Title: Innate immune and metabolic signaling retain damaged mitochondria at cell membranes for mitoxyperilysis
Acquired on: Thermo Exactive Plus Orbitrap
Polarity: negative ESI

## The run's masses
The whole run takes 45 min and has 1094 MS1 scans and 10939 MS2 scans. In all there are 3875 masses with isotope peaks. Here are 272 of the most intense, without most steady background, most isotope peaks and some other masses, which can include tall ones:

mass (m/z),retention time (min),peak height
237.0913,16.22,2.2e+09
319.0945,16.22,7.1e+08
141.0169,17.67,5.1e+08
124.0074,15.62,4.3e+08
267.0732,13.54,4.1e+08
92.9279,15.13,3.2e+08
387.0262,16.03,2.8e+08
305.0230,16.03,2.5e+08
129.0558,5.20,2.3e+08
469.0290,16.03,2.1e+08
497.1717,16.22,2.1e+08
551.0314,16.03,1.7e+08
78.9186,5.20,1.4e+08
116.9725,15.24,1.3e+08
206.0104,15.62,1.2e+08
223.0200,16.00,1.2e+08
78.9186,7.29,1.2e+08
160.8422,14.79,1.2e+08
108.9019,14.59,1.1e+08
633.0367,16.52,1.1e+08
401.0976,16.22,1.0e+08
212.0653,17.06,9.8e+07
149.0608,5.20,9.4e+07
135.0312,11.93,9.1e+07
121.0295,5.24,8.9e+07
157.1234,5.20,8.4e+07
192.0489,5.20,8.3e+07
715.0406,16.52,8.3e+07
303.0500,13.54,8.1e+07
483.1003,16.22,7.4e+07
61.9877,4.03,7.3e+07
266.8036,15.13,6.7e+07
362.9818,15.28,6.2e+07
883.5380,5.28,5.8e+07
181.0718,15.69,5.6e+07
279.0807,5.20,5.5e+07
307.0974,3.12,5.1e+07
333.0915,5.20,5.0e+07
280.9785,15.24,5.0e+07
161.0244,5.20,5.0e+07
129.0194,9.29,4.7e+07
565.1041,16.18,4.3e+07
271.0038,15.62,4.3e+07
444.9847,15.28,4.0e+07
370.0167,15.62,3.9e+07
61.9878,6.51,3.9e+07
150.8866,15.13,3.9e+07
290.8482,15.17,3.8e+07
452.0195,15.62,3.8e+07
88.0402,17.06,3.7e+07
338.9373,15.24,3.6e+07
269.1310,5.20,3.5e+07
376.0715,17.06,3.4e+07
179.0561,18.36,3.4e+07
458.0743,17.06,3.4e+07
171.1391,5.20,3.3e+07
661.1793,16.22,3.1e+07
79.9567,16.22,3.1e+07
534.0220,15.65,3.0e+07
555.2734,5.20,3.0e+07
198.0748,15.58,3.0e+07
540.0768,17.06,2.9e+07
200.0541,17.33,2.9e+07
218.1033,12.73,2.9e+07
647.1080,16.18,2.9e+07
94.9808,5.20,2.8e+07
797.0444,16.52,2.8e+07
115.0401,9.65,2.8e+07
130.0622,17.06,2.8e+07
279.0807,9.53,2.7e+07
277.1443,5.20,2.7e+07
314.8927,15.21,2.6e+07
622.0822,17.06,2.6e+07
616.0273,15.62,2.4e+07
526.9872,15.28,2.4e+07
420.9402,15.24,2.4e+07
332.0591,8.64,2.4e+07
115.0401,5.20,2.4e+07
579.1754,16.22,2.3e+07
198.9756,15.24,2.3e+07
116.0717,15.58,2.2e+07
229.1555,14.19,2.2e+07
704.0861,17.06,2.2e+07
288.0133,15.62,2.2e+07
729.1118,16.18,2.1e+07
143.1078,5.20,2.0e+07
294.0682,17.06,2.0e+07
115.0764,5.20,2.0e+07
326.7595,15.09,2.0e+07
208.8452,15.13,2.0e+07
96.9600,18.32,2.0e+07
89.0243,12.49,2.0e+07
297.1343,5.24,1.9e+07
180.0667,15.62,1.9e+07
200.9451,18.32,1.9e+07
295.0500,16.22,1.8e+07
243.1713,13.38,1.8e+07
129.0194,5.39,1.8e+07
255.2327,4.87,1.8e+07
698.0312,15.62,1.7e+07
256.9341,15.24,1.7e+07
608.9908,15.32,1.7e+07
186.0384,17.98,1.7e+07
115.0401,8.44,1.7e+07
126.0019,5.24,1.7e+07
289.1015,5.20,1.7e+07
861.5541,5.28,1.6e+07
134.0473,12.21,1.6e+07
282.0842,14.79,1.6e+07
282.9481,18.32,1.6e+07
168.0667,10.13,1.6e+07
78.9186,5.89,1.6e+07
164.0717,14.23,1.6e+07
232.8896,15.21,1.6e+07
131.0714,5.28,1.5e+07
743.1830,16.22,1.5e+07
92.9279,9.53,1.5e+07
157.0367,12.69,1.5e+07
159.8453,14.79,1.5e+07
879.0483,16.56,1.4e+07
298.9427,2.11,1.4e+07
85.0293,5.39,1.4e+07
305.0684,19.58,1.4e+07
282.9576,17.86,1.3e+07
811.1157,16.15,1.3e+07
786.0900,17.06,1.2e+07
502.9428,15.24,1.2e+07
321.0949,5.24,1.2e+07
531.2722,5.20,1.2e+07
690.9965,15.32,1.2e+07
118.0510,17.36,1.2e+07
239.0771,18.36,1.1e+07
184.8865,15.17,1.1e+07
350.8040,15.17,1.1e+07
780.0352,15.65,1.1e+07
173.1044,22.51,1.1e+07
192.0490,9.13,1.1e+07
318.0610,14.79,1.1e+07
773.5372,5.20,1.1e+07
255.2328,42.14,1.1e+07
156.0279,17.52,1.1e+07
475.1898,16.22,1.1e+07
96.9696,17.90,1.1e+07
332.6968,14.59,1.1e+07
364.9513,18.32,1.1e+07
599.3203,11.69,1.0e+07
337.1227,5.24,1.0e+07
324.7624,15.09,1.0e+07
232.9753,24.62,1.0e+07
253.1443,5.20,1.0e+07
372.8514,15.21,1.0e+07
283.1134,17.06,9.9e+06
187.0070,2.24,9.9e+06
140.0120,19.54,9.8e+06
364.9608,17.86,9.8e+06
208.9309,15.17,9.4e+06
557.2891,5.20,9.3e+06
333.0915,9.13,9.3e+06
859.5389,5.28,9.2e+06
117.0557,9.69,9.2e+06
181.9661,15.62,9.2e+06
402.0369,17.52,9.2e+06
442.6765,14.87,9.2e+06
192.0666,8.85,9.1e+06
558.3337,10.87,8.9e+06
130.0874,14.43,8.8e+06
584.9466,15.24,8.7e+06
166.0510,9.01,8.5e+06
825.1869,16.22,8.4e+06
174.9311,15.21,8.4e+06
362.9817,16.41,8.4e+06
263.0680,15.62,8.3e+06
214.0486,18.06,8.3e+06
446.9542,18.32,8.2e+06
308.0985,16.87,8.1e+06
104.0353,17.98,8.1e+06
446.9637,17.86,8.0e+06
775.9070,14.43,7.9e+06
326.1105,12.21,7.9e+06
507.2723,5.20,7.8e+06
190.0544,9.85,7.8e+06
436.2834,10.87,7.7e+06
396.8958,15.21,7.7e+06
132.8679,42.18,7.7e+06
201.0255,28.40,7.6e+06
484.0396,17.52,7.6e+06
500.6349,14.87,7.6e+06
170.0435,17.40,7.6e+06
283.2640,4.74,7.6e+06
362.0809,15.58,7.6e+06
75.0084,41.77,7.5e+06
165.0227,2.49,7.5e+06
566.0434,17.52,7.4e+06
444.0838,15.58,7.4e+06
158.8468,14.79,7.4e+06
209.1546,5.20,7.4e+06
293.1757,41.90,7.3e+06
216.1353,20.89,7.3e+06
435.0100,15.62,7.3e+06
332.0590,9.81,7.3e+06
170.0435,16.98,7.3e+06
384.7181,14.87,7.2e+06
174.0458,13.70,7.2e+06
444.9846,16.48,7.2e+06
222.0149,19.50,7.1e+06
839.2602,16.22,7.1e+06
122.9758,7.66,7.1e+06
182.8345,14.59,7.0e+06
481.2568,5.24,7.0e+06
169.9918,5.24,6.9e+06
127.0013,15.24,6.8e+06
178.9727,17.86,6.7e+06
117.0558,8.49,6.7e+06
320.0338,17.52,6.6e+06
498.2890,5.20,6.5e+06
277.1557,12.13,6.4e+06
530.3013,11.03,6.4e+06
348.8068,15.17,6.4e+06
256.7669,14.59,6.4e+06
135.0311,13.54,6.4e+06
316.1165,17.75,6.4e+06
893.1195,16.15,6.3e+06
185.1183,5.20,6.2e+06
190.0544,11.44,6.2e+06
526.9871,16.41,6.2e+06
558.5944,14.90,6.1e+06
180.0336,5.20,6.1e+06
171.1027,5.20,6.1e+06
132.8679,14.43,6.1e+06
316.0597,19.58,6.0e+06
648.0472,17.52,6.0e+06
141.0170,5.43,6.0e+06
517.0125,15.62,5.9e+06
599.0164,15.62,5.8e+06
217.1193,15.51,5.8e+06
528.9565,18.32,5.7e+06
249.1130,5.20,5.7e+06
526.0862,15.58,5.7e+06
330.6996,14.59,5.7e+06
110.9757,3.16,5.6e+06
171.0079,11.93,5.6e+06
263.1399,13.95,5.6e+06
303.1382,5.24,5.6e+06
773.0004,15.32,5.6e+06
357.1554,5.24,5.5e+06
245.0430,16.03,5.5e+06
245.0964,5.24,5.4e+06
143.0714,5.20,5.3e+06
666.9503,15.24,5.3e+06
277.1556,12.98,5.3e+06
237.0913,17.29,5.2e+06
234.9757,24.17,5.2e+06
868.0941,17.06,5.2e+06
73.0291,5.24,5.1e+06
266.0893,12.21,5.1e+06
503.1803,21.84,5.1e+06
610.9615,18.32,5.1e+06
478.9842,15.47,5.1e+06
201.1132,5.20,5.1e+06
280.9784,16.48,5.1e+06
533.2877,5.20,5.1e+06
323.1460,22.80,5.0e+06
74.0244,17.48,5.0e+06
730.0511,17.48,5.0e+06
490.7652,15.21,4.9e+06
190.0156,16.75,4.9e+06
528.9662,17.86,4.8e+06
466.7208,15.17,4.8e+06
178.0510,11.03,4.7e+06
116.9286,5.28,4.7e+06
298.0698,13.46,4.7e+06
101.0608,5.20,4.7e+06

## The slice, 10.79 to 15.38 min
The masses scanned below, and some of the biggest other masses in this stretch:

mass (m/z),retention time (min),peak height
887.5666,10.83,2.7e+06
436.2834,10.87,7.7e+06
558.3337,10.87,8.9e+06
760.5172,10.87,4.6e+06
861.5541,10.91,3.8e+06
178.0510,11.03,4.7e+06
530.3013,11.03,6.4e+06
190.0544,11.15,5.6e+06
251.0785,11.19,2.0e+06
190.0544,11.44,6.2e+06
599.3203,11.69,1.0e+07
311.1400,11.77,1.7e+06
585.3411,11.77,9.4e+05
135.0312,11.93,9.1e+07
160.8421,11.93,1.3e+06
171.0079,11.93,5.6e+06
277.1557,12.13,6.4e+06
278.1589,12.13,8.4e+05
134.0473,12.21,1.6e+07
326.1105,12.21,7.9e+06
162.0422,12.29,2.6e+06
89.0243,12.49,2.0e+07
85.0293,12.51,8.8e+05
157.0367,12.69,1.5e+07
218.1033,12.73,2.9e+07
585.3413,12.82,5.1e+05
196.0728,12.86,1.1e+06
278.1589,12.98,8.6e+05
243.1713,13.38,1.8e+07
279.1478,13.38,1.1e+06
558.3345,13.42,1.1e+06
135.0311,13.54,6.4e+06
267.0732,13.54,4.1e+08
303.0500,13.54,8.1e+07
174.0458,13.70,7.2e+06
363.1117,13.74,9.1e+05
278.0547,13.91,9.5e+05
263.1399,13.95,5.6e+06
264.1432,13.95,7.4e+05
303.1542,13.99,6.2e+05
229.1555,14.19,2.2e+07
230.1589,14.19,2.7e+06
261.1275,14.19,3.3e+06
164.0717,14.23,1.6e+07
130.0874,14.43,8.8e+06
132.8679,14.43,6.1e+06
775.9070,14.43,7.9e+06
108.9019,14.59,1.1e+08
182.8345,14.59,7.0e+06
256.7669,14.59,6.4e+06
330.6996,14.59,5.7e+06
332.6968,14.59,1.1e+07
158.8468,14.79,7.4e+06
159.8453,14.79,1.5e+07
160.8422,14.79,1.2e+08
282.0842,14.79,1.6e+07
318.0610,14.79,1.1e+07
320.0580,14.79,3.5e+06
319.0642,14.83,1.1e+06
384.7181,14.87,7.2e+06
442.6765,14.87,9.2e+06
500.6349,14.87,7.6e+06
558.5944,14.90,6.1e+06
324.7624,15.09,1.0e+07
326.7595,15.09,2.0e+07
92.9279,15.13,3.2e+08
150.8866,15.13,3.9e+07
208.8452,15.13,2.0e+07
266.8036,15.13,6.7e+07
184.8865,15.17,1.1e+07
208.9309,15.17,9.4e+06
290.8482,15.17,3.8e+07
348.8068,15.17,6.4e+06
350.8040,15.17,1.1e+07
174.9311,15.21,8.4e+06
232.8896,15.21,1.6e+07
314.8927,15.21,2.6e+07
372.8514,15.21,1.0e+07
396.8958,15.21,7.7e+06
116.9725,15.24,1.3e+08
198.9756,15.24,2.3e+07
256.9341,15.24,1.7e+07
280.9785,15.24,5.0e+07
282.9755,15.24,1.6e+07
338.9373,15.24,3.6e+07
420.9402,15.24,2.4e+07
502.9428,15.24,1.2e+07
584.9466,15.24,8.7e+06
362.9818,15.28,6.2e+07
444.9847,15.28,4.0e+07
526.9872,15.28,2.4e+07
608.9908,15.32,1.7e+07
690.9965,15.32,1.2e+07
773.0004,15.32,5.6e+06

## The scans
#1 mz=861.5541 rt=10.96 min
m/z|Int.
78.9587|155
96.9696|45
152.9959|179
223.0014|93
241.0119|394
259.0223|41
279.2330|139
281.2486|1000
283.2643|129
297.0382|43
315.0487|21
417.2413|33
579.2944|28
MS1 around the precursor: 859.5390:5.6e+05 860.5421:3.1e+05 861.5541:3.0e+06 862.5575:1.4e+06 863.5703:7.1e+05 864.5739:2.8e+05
Level 3: PI 18:1_18:1 | C45H83O13P | [M-H]-.
Annotated peaks: 78.9587 = O3P- | 96.9696 = H2O4P- | 152.9959 = C3H6O5P- | 223.0014 = C6H8O7P- | 241.0119 = C6H10O8P- | 259.0223 = C6H12O9P- | 279.2330 = C18H31O2- | 281.2486 = C18H33O2- | 283.2643 = C18H35O2- | 297.0382 = C9H14O9P-

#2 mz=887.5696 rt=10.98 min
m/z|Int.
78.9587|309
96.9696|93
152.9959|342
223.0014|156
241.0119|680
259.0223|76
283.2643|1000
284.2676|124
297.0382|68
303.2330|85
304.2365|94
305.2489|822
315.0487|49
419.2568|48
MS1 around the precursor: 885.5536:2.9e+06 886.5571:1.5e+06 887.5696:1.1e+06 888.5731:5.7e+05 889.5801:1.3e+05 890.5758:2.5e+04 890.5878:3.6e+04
[M-H]- of PI 18:0_20:3, C47H85O13P (rule-based lipid annotation).
Annotated peaks: 78.9587 = O3P- | 96.9696 = H2O4P- | 152.9959 = C3H6O5P- | 223.0014 = C6H8O7P- | 241.0119 = C6H10O8P- | 259.0223 = C6H12O9P- | 283.2643 = C18H35O2- | 297.0382 = C9H14O9P- | 303.2330 = C20H31O2- | 305.2489 = C20H33O2- | 315.0487 = C9H16O10P- | 419.2568 = C21H40O6P-

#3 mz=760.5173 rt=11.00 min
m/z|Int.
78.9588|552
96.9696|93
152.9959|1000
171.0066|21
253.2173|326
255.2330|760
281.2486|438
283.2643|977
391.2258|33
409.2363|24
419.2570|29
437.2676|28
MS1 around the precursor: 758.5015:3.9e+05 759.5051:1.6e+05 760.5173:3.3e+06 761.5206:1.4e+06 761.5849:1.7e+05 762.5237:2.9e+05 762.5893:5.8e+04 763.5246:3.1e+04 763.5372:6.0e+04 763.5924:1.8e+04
C40H75NO10P-; most likely C40H76NO10P as [M-H]-. No structure assigned. Confidence 0.97.
Annotated peaks: 78.9588 = O3P- | 96.9696 = H2O4P- | 152.9959 = C3H6O5P- | 253.2173 = C16H29O2- | 255.2330 = C16H31O2- | 281.2486 = C18H33O2- | 283.2643 = C18H35O2-

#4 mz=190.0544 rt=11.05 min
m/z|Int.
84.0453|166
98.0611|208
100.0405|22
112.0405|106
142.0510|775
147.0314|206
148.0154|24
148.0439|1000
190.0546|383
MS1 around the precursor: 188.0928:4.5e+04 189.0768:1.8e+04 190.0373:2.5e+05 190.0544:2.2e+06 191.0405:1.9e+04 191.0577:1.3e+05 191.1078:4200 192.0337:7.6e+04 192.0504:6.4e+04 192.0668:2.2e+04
[M-H]- of N-acetyl-dl-methionine (C7H13NO3S); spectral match. CSCCC(N=C(C)O)C(=O)O Stereochemistry is not determined.
Annotated peaks: 84.0453 = C4H6NO- | 98.0611 = C5H8NO- (C2H4O2S lost) | 100.0405 = C4H6NO2- (C3H6OS lost) | 112.0405 = C5H6NO2- (C2H6OS lost) | 142.0510 = C6H8NO3- (CH4S lost) | 148.0439 = C5H10NO2S- (C2H2O lost) | 190.0546 = precursor

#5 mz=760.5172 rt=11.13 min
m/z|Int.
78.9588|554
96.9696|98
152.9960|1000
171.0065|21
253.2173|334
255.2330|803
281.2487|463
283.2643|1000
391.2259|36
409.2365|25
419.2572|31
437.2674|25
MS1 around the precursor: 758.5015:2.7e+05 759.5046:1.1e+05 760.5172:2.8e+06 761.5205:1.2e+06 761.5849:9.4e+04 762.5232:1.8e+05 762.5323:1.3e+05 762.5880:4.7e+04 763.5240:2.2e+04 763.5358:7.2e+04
C40H75NO10P-; most likely C40H76NO10P as [M-H]-. No structure assigned. Confidence 0.97.
Annotated peaks: 78.9588 = O3P- | 96.9696 = H2O4P- | 152.9960 = C3H6O5P- | 253.2173 = C16H29O2- | 255.2330 = C16H31O2- | 281.2487 = C18H33O2- | 283.2643 = C18H35O2-

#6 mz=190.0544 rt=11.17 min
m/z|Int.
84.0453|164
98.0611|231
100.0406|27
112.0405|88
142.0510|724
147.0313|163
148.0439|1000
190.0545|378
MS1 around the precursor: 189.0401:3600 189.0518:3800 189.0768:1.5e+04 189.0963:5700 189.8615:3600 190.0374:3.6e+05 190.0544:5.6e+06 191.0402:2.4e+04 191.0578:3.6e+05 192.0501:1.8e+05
Level 2: N-acetyl-dl-methionine | C7H13NO3S | [M-H]- | CSCCC(N=C(C)O)C(=O)O.
Annotated peaks: 84.0453 = C4H6NO- | 98.0611 = C5H8NO- (C2H4O2S lost) | 100.0406 = C4H6NO2- (C3H6OS lost) | 112.0405 = C5H6NO2- (C2H6OS lost) | 142.0510 = C6H8NO3- (CH4S lost) | 148.0439 = C5H10NO2S- (C2H2O lost) | 190.0545 = precursor

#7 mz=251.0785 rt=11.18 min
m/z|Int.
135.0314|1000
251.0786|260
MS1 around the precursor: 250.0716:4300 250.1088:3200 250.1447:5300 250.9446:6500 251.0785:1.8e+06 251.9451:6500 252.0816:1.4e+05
Tentatively Deoxyinosine, O=c1[nH]cnc2c1ncn2C1CC(O)C(CO)O1 (C10H12N4O4, [M-H]-). A better scan would help confirm this. Confidence 0.69.
Annotated peaks: 135.0314 = C5H3N4O- | 251.0786 = precursor
Candidates for C10H12N4O4 [M-H]-, with the chance of each: Deoxyinosine, O=c1[nH]cnc2c1ncn2C1CC(O)C(CO)O1 (69%) | other (31%)

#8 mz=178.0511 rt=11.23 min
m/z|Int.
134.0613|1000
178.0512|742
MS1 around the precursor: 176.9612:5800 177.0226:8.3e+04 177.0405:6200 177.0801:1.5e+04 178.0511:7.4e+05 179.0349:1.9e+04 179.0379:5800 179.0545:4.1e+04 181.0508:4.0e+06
C9H8NO3-; most likely C9H9NO3 as [M-H]-. No structure assigned. Confidence 0.92.
Annotated peaks: 134.0613 = C8H8NO- (CO2 lost) | 178.0512 = precursor
Candidates for C9H9NO3 [M-H]-, with the chance of each: Hippuric acid, O=C(O)CNC(=O)c1ccccc1 (41%) | 4-Acetamidobenzoic acid, CC(=O)Nc1ccc(C(=O)O)cc1 (10%) | 2-(4-hydroxyphenyl)ethenylcarbamic acid, O=C(O)NC=Cc1ccc(O)cc1 (3%) | other (46%)

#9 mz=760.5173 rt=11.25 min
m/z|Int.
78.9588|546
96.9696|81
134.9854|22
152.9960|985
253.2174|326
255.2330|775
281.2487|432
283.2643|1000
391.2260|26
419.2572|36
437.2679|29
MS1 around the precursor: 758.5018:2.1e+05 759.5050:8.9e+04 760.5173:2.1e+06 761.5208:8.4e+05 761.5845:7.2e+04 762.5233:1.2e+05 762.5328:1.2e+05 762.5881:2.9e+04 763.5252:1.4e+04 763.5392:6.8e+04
C40H75NO10P-; most likely C40H76NO10P as [M-H]-. No structure assigned. Confidence 0.97. Class: Glycerophospholipids.
Annotated peaks: 78.9588 = O3P- | 96.9696 = H2O4P- | 152.9960 = C3H6O5P- | 253.2174 = C16H29O2- | 255.2330 = C16H31O2- | 281.2487 = C18H33O2- | 283.2643 = C18H35O2-

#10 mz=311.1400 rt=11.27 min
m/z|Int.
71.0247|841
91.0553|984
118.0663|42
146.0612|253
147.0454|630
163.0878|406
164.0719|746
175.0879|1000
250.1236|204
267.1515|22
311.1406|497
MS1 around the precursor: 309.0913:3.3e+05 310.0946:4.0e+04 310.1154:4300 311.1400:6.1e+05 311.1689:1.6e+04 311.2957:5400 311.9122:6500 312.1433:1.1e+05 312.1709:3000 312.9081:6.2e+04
[M-H]- of C18H20N2O3: Phe-Phe, NC(Cc1ccccc1)C(=O)NC(Cc1ccccc1)C(=O)O, or an isomer much like it. Confidence 0.97.
Annotated peaks: 71.0247 = C2H3N2O- | 91.0553 = C7H7- | 118.0663 = C8H8N- | 146.0612 = C9H8NO- | 147.0454 = C9H7O2- | 163.0878 = C9H11N2O- | 164.0719 = C9H10NO2- | 175.0879 = C10H11N2O- | 250.1236 = C17H16NO- (CH3NO2 lost) | 311.1406 = precursor

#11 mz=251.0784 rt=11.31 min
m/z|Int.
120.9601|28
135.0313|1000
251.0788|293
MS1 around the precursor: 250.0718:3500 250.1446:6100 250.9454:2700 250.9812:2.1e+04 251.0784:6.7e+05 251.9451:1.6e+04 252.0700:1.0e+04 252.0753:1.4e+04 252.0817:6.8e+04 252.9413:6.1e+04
Likely Deoxyinosine, O=c1[nH]cnc2c1ncn2C1CC(O)C(CO)O1 (C10H12N4O4, [M-H]-). Confidence 0.74.
Annotated peaks: 135.0313 = C5H3N4O- (piece *n1cnc2c(=O)[nH]cnc21) | 251.0788 = precursor
Candidates for C10H12N4O4 [M-H]-, with the chance of each: Deoxyinosine, O=c1[nH]cnc2c1ncn2C1CC(O)C(CO)O1 (74%) | other (26%)

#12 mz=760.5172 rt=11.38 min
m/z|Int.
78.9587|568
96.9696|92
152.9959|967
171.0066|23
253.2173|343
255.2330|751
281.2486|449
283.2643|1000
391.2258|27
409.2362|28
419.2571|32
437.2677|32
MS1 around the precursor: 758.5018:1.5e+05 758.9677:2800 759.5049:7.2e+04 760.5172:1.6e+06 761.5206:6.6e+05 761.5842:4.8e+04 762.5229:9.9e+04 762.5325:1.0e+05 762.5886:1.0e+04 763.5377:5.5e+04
C40H75NO10P-; most likely C40H76NO10P as [M-H]-. No structure assigned. Confidence 0.97.
Annotated peaks: 78.9587 = O3P- | 96.9696 = H2O4P- | 152.9959 = C3H6O5P- | 253.2173 = C16H29O2- | 255.2330 = C16H31O2- | 281.2486 = C18H33O2- | 283.2643 = C18H35O2-

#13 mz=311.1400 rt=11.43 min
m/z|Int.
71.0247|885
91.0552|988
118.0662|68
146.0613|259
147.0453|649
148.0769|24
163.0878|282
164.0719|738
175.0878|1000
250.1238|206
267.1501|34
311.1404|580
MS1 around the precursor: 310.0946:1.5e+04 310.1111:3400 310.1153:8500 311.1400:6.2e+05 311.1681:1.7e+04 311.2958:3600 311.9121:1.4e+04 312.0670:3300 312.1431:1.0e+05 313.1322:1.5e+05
[M-H]- of C18H20N2O3: Phe-Phe, NC(Cc1ccccc1)C(=O)NC(Cc1ccccc1)C(=O)O, or an isomer much like it. Confidence 0.97. Class: Carboxylic acids and derivatives.
Annotated peaks: 71.0247 = C2H3N2O- | 91.0552 = C7H7- | 118.0662 = C8H8N- | 146.0613 = C9H8NO- | 147.0453 = C9H7O2- | 163.0878 = C9H11N2O- | 164.0719 = C9H10NO2- | 175.0878 = C10H11N2O- | 250.1238 = C17H16NO- (CH3NO2 lost) | 311.1404 = precursor

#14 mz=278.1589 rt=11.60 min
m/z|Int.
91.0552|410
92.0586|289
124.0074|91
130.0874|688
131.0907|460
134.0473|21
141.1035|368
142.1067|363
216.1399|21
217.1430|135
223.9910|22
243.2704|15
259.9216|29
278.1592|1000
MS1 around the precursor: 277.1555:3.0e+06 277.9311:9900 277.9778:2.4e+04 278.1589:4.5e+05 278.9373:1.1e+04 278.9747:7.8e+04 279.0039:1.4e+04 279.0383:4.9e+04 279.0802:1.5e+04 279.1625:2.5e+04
[M-H]- of C15H22N2O3; a weak lead is H-Phe-Leu-OH, CC(C)CC(NC(=O)C(N)Cc1ccccc1)C(=O)O or something close to it. The selected precursor is its M+1 isotope peak. Confidence 0.63.

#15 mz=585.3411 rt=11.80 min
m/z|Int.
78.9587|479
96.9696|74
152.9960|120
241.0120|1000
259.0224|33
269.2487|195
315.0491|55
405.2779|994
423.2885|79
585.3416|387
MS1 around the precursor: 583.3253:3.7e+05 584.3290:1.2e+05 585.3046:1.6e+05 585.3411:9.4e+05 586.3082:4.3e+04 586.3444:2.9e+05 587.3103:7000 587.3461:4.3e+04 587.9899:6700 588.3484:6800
C27H54O11P-; most likely C27H55O11P as [M-H]-. No structure assigned. Confidence 0.99.
Annotated peaks: 78.9587 = O3P- | 96.9696 = H2O4P- | 152.9960 = C3H6O5P- | 241.0120 = C6H10O8P- | 269.2487 = C17H33O2- | 315.0491 = C9H16O10P- | 405.2779 = C21H42O5P- | 423.2885 = C21H44O6P- | 585.3416 = precursor

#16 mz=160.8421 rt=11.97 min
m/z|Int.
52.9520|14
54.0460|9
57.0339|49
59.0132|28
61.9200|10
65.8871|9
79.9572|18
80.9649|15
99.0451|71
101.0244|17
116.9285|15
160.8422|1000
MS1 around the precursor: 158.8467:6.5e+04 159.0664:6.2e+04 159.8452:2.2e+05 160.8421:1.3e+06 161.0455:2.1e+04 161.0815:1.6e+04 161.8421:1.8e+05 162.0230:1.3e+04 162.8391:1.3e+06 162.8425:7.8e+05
No formula scored well. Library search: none.

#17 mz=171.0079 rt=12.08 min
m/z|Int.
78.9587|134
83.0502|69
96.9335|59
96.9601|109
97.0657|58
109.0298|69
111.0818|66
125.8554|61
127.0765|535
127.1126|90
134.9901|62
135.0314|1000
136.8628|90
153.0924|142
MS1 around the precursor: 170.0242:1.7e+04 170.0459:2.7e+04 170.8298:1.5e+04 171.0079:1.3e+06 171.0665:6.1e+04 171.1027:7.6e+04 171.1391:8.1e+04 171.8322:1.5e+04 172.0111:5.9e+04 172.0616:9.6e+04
C5H4ClN4O-; most likely C5H4N4O as [M+Cl]-. No structure assigned. Another ion of the same compound would help confirm this. Confidence 0.84.
Annotated peaks: 135.0314 = C5H3N4O- (HCl lost)

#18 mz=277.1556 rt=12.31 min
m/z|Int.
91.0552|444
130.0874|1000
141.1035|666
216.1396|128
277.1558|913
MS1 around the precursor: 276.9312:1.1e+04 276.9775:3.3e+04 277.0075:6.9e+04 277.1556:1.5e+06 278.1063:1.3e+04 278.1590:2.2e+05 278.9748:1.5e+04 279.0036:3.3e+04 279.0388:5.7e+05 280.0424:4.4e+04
[M-H]- of C15H22N2O3; a weak lead is H-Phe-Leu-OH, CC(C)CC(NC(=O)C(N)Cc1ccccc1)C(=O)O or something close to it. Confidence 0.68.
Annotated peaks: 91.0552 = C7H7- | 130.0874 = C6H12NO2- | 141.1035 = C7H13N2O- | 216.1396 = C14H18NO- (CH3NO2 lost) | 277.1558 = precursor
Candidates for C15H22N2O3 [M-H]-, with the chance of each: H-Phe-Leu-OH, CC(C)CC(NC(=O)C(N)Cc1ccccc1)C(=O)O (9%) | Phenylalanylisoleucine, CCC(C)C(NC(=O)C(N)Cc1ccccc1)C(=O)O (9%) | other (82%)

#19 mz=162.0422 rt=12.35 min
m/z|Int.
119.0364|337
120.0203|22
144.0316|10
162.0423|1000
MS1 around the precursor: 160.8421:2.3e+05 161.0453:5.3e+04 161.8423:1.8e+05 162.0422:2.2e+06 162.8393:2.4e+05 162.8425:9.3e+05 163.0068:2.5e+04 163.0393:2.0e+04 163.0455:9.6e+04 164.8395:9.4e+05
[M-H]- of C6H5N5O; probably Pterin, Nc1nc(O)c2nccnc2n1 or a near isomer. Confidence 0.75.
Annotated peaks: 119.0364 = C5H3N4- (HNCO lost) | 162.0423 = precursor
Candidates for C6H5N5O [M-H]-, with the chance of each: Pterin, Nc1nc(O)c2nccnc2n1 (32%) | other (68%)

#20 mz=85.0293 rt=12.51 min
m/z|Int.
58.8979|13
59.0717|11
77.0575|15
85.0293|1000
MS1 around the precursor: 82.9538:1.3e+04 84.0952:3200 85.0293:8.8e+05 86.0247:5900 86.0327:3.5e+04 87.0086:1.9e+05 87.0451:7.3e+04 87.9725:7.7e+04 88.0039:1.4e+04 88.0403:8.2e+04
Ion formula probably C4H5O2-.

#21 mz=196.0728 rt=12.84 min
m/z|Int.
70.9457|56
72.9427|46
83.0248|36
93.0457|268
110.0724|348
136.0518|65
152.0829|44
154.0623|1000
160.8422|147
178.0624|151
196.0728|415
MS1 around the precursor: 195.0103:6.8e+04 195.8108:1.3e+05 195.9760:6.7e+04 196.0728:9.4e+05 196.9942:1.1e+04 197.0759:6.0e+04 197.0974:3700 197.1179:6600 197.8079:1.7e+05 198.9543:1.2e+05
[M-H]- of C8H11N3O3; a weak lead is N-Acetylhistidine, CC(=O)NC(Cc1cnc[nH]1)C(=O)O or something close to it. Confidence 0.52.
Annotated peaks: 93.0457 = C5H5N2- | 110.0724 = C5H8N3- (C3H2O3 lost) | 136.0518 = C6H6N3O- (C2H4O2 lost) | 152.0829 = C7H10N3O- (CO2 lost) | 154.0623 = C6H8N3O2- (C2H2O lost) | 178.0624 = C8H8N3O2- (H2O lost) | 196.0728 = precursor
Candidates for C8H11N3O3 [M-H]-, with the chance of each: N-Acetylhistidine, CC(=O)NC(Cc1cnc[nH]1)C(=O)O (44%) | other (56%)

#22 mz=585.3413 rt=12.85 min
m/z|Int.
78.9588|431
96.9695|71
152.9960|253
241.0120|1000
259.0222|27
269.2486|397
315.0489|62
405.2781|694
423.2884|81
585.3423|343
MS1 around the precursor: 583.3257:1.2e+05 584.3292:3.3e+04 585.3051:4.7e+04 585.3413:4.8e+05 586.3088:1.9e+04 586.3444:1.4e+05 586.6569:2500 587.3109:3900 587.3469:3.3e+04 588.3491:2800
C27H54O11P-; most likely C27H55O11P as [M-H]-. No structure assigned. Confidence 0.99.
Annotated peaks: 78.9588 = O3P- | 96.9695 = H2O4P- | 152.9960 = C3H6O5P- | 241.0120 = C6H10O8P- | 269.2486 = C17H33O2- | 315.0489 = C9H16O10P- | 405.2781 = C21H42O5P- | 423.2884 = C21H44O6P- | 585.3423 = precursor

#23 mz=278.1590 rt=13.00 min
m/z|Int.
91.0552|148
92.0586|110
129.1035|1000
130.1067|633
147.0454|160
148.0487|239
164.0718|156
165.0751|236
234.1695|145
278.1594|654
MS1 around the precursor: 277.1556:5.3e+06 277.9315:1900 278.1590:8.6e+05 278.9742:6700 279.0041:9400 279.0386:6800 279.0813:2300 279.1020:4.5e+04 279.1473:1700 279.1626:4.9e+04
Composition C15H21N2O3-; not identified further. Confidence 0.97. Class: Carboxylic acids and derivatives. The selected precursor is its M+1 isotope peak.

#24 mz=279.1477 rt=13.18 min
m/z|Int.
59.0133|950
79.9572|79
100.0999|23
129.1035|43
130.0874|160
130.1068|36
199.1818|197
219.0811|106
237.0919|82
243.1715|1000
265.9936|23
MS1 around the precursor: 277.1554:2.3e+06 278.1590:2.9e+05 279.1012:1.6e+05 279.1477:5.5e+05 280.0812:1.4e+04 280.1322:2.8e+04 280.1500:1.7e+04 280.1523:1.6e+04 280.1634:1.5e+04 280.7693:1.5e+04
[M+Cl]- of C12H24N2O3; a weak lead is 2-(2-aminohexanoylamino)-4-methylpentanoic acid, CCCCC(N)C(=O)NC(CC(C)C)C(=O)O or something close to it. Confidence 0.52. Class: Carboxylic acids and derivatives. Another ion of the same compound would help confirm this.
Annotated peaks: 59.0133 = C2H3O2- | 129.1035 = C6H13N2O- | 130.0874 = C6H12NO2- | 199.1818 = C11H23N2O- (CHClO2 lost) | 243.1715 = C12H23N2O3- (HCl lost)

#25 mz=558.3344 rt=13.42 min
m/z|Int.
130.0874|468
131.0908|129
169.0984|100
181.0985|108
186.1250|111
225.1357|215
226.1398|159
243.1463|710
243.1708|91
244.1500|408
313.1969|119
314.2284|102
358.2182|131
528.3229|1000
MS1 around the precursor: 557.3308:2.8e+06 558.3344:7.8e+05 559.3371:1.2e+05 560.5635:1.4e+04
C25H45N6O8-; most likely C25H46N6O8 as [M-H]-. No structure assigned. The selected precursor is its M+1 isotope peak. Confidence 0.92.

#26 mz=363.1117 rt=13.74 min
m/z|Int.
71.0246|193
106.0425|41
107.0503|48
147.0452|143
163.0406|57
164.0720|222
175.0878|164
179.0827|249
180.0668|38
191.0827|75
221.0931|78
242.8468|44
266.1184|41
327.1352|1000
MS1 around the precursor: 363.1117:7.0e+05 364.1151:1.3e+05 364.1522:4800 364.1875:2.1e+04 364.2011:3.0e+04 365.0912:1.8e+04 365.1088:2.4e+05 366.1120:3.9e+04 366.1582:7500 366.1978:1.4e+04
[M+Cl]- of C18H20N2O4; probably Tyr-Phe, NC(Cc1ccc(O)cc1)C(=O)NC(Cc1ccccc1)C(=O)O or a near isomer. Confidence 0.81.
Annotated peaks: 71.0246 = C2H3N2O- | 106.0425 = C4H9ClN- | 107.0503 = C7H7O- | 147.0452 = C9H7O2- | 163.0406 = C9H7O3- | 164.0720 = C9H10NO2- | 175.0878 = C10H11N2O- | 179.0827 = C9H11N2O2- | 191.0827 = C10H11N2O2- | 221.0931 = C11H13N2O3- | 266.1184 = C17H16NO2- (CH4ClNO2 lost) | 327.1352 = C18H19N2O4- (HCl lost)

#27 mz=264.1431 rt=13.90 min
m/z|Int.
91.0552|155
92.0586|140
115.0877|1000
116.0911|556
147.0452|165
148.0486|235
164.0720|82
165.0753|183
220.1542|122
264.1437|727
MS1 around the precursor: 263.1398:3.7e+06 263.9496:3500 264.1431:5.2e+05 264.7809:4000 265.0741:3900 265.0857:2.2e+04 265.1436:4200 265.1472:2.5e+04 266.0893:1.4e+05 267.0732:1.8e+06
Composition C14H19N2O3-; not identified further. The selected precursor is its M+1 isotope peak. Confidence 0.92.

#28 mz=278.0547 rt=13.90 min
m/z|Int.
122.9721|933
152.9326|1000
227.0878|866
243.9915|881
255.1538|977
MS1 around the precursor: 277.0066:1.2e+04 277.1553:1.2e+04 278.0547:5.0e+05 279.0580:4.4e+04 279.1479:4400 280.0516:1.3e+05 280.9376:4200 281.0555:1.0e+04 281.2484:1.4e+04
Ion formula probably C8H13N3O6P-. Much of the strong signal is not assigned to this ion.

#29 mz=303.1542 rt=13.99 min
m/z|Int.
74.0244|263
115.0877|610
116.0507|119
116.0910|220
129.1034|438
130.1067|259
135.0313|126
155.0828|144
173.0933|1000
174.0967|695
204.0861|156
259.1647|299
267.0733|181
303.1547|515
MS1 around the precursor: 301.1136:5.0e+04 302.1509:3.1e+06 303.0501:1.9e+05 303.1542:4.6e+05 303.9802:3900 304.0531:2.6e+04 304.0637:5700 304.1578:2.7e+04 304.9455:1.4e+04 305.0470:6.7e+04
[M-H]- of C16H21N3O3; probably Val-trp, CC(C)C(N)C(=O)NC(Cc1c[nH]c2ccccc12)C(=O)O or a near isomer. Confidence 0.77. Class: Carboxylic acids and derivatives. The selected precursor is its M+1 isotope peak.

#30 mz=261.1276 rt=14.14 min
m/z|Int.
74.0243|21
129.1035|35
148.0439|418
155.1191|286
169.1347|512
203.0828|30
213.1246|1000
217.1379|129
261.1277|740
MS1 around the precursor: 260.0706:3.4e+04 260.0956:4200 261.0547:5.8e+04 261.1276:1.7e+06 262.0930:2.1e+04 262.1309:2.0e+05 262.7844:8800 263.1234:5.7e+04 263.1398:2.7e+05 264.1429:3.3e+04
[M-H]- of C11H22N2O3S; a weak lead is Leu-met, CSCCC(NC(=O)C(N)CC(C)C)C(=O)O or something close to it. Confidence 0.53.
Annotated peaks: 148.0439 = C5H10NO2S- | 155.1191 = C8H15N2O- | 169.1347 = C9H17N2O- (C2H4O2S lost) | 213.1246 = C10H17N2O3- (CH4S lost) | 217.1379 = C10H21N2OS- (CO2 lost) | 261.1277 = precursor
Candidates for C11H22N2O3S [M-H]-, with the chance of each: H-Ile-Met-OH, CCC(C)C(N)C(=O)NC(CCSC)C(=O)O (18%) | Leu-met, CSCCC(NC(=O)C(N)CC(C)C)C(=O)O (18%) | other (64%)

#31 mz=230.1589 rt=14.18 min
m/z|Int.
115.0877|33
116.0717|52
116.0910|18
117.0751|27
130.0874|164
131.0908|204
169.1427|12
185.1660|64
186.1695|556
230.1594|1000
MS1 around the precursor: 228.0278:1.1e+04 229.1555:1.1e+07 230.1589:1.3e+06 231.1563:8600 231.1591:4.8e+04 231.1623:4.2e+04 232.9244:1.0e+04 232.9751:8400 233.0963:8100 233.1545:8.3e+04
Composition C11H21N2O3-; not identified further. The selected precursor is its M+1 isotope peak.

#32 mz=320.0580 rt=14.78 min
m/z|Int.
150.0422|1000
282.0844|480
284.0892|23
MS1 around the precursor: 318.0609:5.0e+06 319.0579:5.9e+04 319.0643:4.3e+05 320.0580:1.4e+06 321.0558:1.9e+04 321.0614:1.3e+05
Likely Guanosine, Nc1nc2c(ncn2C2OC(CO)C(O)C2O)c(=O)[nH]1 (C10H13N5O5, [M+Cl]-). The selected precursor is its M+2 isotope peak. Confidence 0.81.

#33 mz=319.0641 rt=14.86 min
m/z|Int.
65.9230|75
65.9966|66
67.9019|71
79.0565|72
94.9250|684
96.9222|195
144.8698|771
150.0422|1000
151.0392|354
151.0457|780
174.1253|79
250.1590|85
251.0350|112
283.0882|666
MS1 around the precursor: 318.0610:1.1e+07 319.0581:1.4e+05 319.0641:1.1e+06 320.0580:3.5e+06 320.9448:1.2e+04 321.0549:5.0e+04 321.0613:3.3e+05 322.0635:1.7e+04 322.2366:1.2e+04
Composition C10H13ClN5O5-; not identified further. The selected precursor is its M+1 isotope peak.

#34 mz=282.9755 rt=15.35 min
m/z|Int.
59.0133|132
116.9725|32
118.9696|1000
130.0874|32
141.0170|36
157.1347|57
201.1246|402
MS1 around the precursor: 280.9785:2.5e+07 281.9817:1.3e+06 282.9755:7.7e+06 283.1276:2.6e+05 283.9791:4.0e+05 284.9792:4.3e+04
Fragments with one fitting formula: 59.0133 C2H3O2-. No formula scored well. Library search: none.

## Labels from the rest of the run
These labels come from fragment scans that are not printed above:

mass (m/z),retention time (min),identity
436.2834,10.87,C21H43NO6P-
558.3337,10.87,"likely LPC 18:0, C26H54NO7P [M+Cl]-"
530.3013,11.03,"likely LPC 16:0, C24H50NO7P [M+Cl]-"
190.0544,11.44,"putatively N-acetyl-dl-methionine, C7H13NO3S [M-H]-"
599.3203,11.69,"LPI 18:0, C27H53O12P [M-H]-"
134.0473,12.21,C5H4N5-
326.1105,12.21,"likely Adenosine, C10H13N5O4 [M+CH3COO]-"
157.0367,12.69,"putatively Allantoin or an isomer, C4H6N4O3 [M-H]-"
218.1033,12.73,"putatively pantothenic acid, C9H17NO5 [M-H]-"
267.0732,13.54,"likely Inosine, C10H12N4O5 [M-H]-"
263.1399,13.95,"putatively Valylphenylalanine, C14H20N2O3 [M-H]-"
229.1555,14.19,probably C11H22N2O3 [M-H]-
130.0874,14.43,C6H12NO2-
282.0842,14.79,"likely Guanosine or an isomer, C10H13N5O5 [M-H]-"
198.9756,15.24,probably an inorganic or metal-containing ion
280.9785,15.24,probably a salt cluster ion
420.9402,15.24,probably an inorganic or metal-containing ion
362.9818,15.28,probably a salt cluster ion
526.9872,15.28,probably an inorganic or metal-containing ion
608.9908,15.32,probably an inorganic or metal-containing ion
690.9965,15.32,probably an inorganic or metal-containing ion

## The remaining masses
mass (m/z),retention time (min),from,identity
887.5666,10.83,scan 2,"PI 18:0_20:3, C47H85O13P [M-H]-"
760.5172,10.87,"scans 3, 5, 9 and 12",probably C40H76NO10P [M-H]-
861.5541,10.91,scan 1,"PI 18:1_18:1, C45H83O13P [M-H]-"
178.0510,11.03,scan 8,probably C9H9NO3 [M-H]-
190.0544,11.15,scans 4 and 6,"putatively N-acetyl-dl-methionine, C7H13NO3S [M-H]-"
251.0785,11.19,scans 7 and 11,"likely Deoxyinosine, C10H12N4O4 [M-H]-"
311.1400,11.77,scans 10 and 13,"Phe-Phe or an isomer, C18H20N2O3 [M-H]-"
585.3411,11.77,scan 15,probably C27H55O11P [M-H]-
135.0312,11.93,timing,probably [M-H]- of the molecule that gives 171.0079 (C5H4N4O)
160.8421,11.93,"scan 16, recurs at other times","no label (perhaps background, or a peak's tail)"
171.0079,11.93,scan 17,probably C5H4N4O [M+Cl]-
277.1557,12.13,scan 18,"tentatively H-Phe-Leu-OH or an isomer, C15H22N2O3 [M-H]-"
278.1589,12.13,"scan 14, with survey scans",probably an isotope peak of 277.1557
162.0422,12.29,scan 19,"likely Pterin or an isomer, C6H5N5O [M-H]-"
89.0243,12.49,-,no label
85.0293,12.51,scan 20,tentatively C4H5O2-
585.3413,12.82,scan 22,probably C27H55O11P [M-H]-
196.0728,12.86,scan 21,"tentatively N-Acetylhistidine or an isomer, C8H11N3O3 [M-H]-"
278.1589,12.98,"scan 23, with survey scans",probably an isotope peak of 277.1556
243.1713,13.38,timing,probably [M-H]- of the molecule that gives 279.1478 (C12H24N2O3)
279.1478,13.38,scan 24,"tentatively 2-(2-aminohexanoylamino)-4-methylpentanoic acid or an isomer, C12H24N2O3 [M+Cl]-"
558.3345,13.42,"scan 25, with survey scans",probably an isotope peak of 557.3309
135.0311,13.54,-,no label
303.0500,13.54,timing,probably [M+Cl]- of the molecule that gives 267.0732 (likely Inosine)
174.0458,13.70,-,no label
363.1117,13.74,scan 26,"likely Tyr-Phe or an isomer, C18H20N2O4 [M+Cl]-"
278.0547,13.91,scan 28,tentatively C8H13N3O6P- (the spectrum may be mixed)
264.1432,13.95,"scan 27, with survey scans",probably an isotope peak of 263.1399
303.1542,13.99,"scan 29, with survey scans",probably an isotope peak of 302.1509
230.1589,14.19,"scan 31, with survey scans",probably an isotope peak of 229.1555
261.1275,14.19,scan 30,"tentatively Leu-met or an isomer, C11H22N2O3S [M-H]-"
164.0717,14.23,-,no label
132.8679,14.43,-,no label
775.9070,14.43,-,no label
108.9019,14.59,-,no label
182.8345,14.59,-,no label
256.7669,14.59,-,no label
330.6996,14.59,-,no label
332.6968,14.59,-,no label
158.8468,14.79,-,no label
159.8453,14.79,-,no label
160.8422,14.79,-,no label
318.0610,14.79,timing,probably [M+Cl]- of the molecule that gives 282.0842 (likely Guanosine or an isomer)
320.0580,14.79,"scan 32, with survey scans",probably an isotope peak of 318.0610
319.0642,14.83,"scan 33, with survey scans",probably an isotope peak of 318.0610
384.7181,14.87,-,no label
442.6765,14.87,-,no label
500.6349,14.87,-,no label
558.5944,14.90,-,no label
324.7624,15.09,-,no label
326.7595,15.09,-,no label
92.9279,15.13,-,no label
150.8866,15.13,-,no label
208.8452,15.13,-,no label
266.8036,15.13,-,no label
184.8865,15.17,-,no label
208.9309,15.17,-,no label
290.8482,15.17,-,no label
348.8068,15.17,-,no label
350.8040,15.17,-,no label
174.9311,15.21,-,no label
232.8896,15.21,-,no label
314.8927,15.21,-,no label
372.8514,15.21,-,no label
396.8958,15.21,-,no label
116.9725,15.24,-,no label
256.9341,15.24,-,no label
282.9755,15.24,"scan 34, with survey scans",probably an isotope peak of 280.9785
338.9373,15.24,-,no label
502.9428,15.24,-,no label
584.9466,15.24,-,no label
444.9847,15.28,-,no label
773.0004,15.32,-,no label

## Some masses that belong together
- At 11.93 min, 2 masses probably come from one molecule, C5H4N4O: 171.0079 [M+Cl]- and 135.0312 [M-H]-.
- At 13.38 min, 2 masses probably come from one molecule, tentatively 2-(2-aminohexanoylamino)-4-methylpentanoic acid or an isomer (C12H24N2O3): 279.1478 [M+Cl]- and 243.1713 [M-H]-.
- At 13.54 min, 2 masses probably come from one molecule, likely Inosine (C10H12N4O5): 267.0732 [M-H]- and 303.0500 [M+Cl]-.
- At 14.79 min, 2 masses probably come from one molecule, likely Guanosine or an isomer (C10H13N5O5): 282.0842 [M-H]- and 318.0610 [M+Cl]-.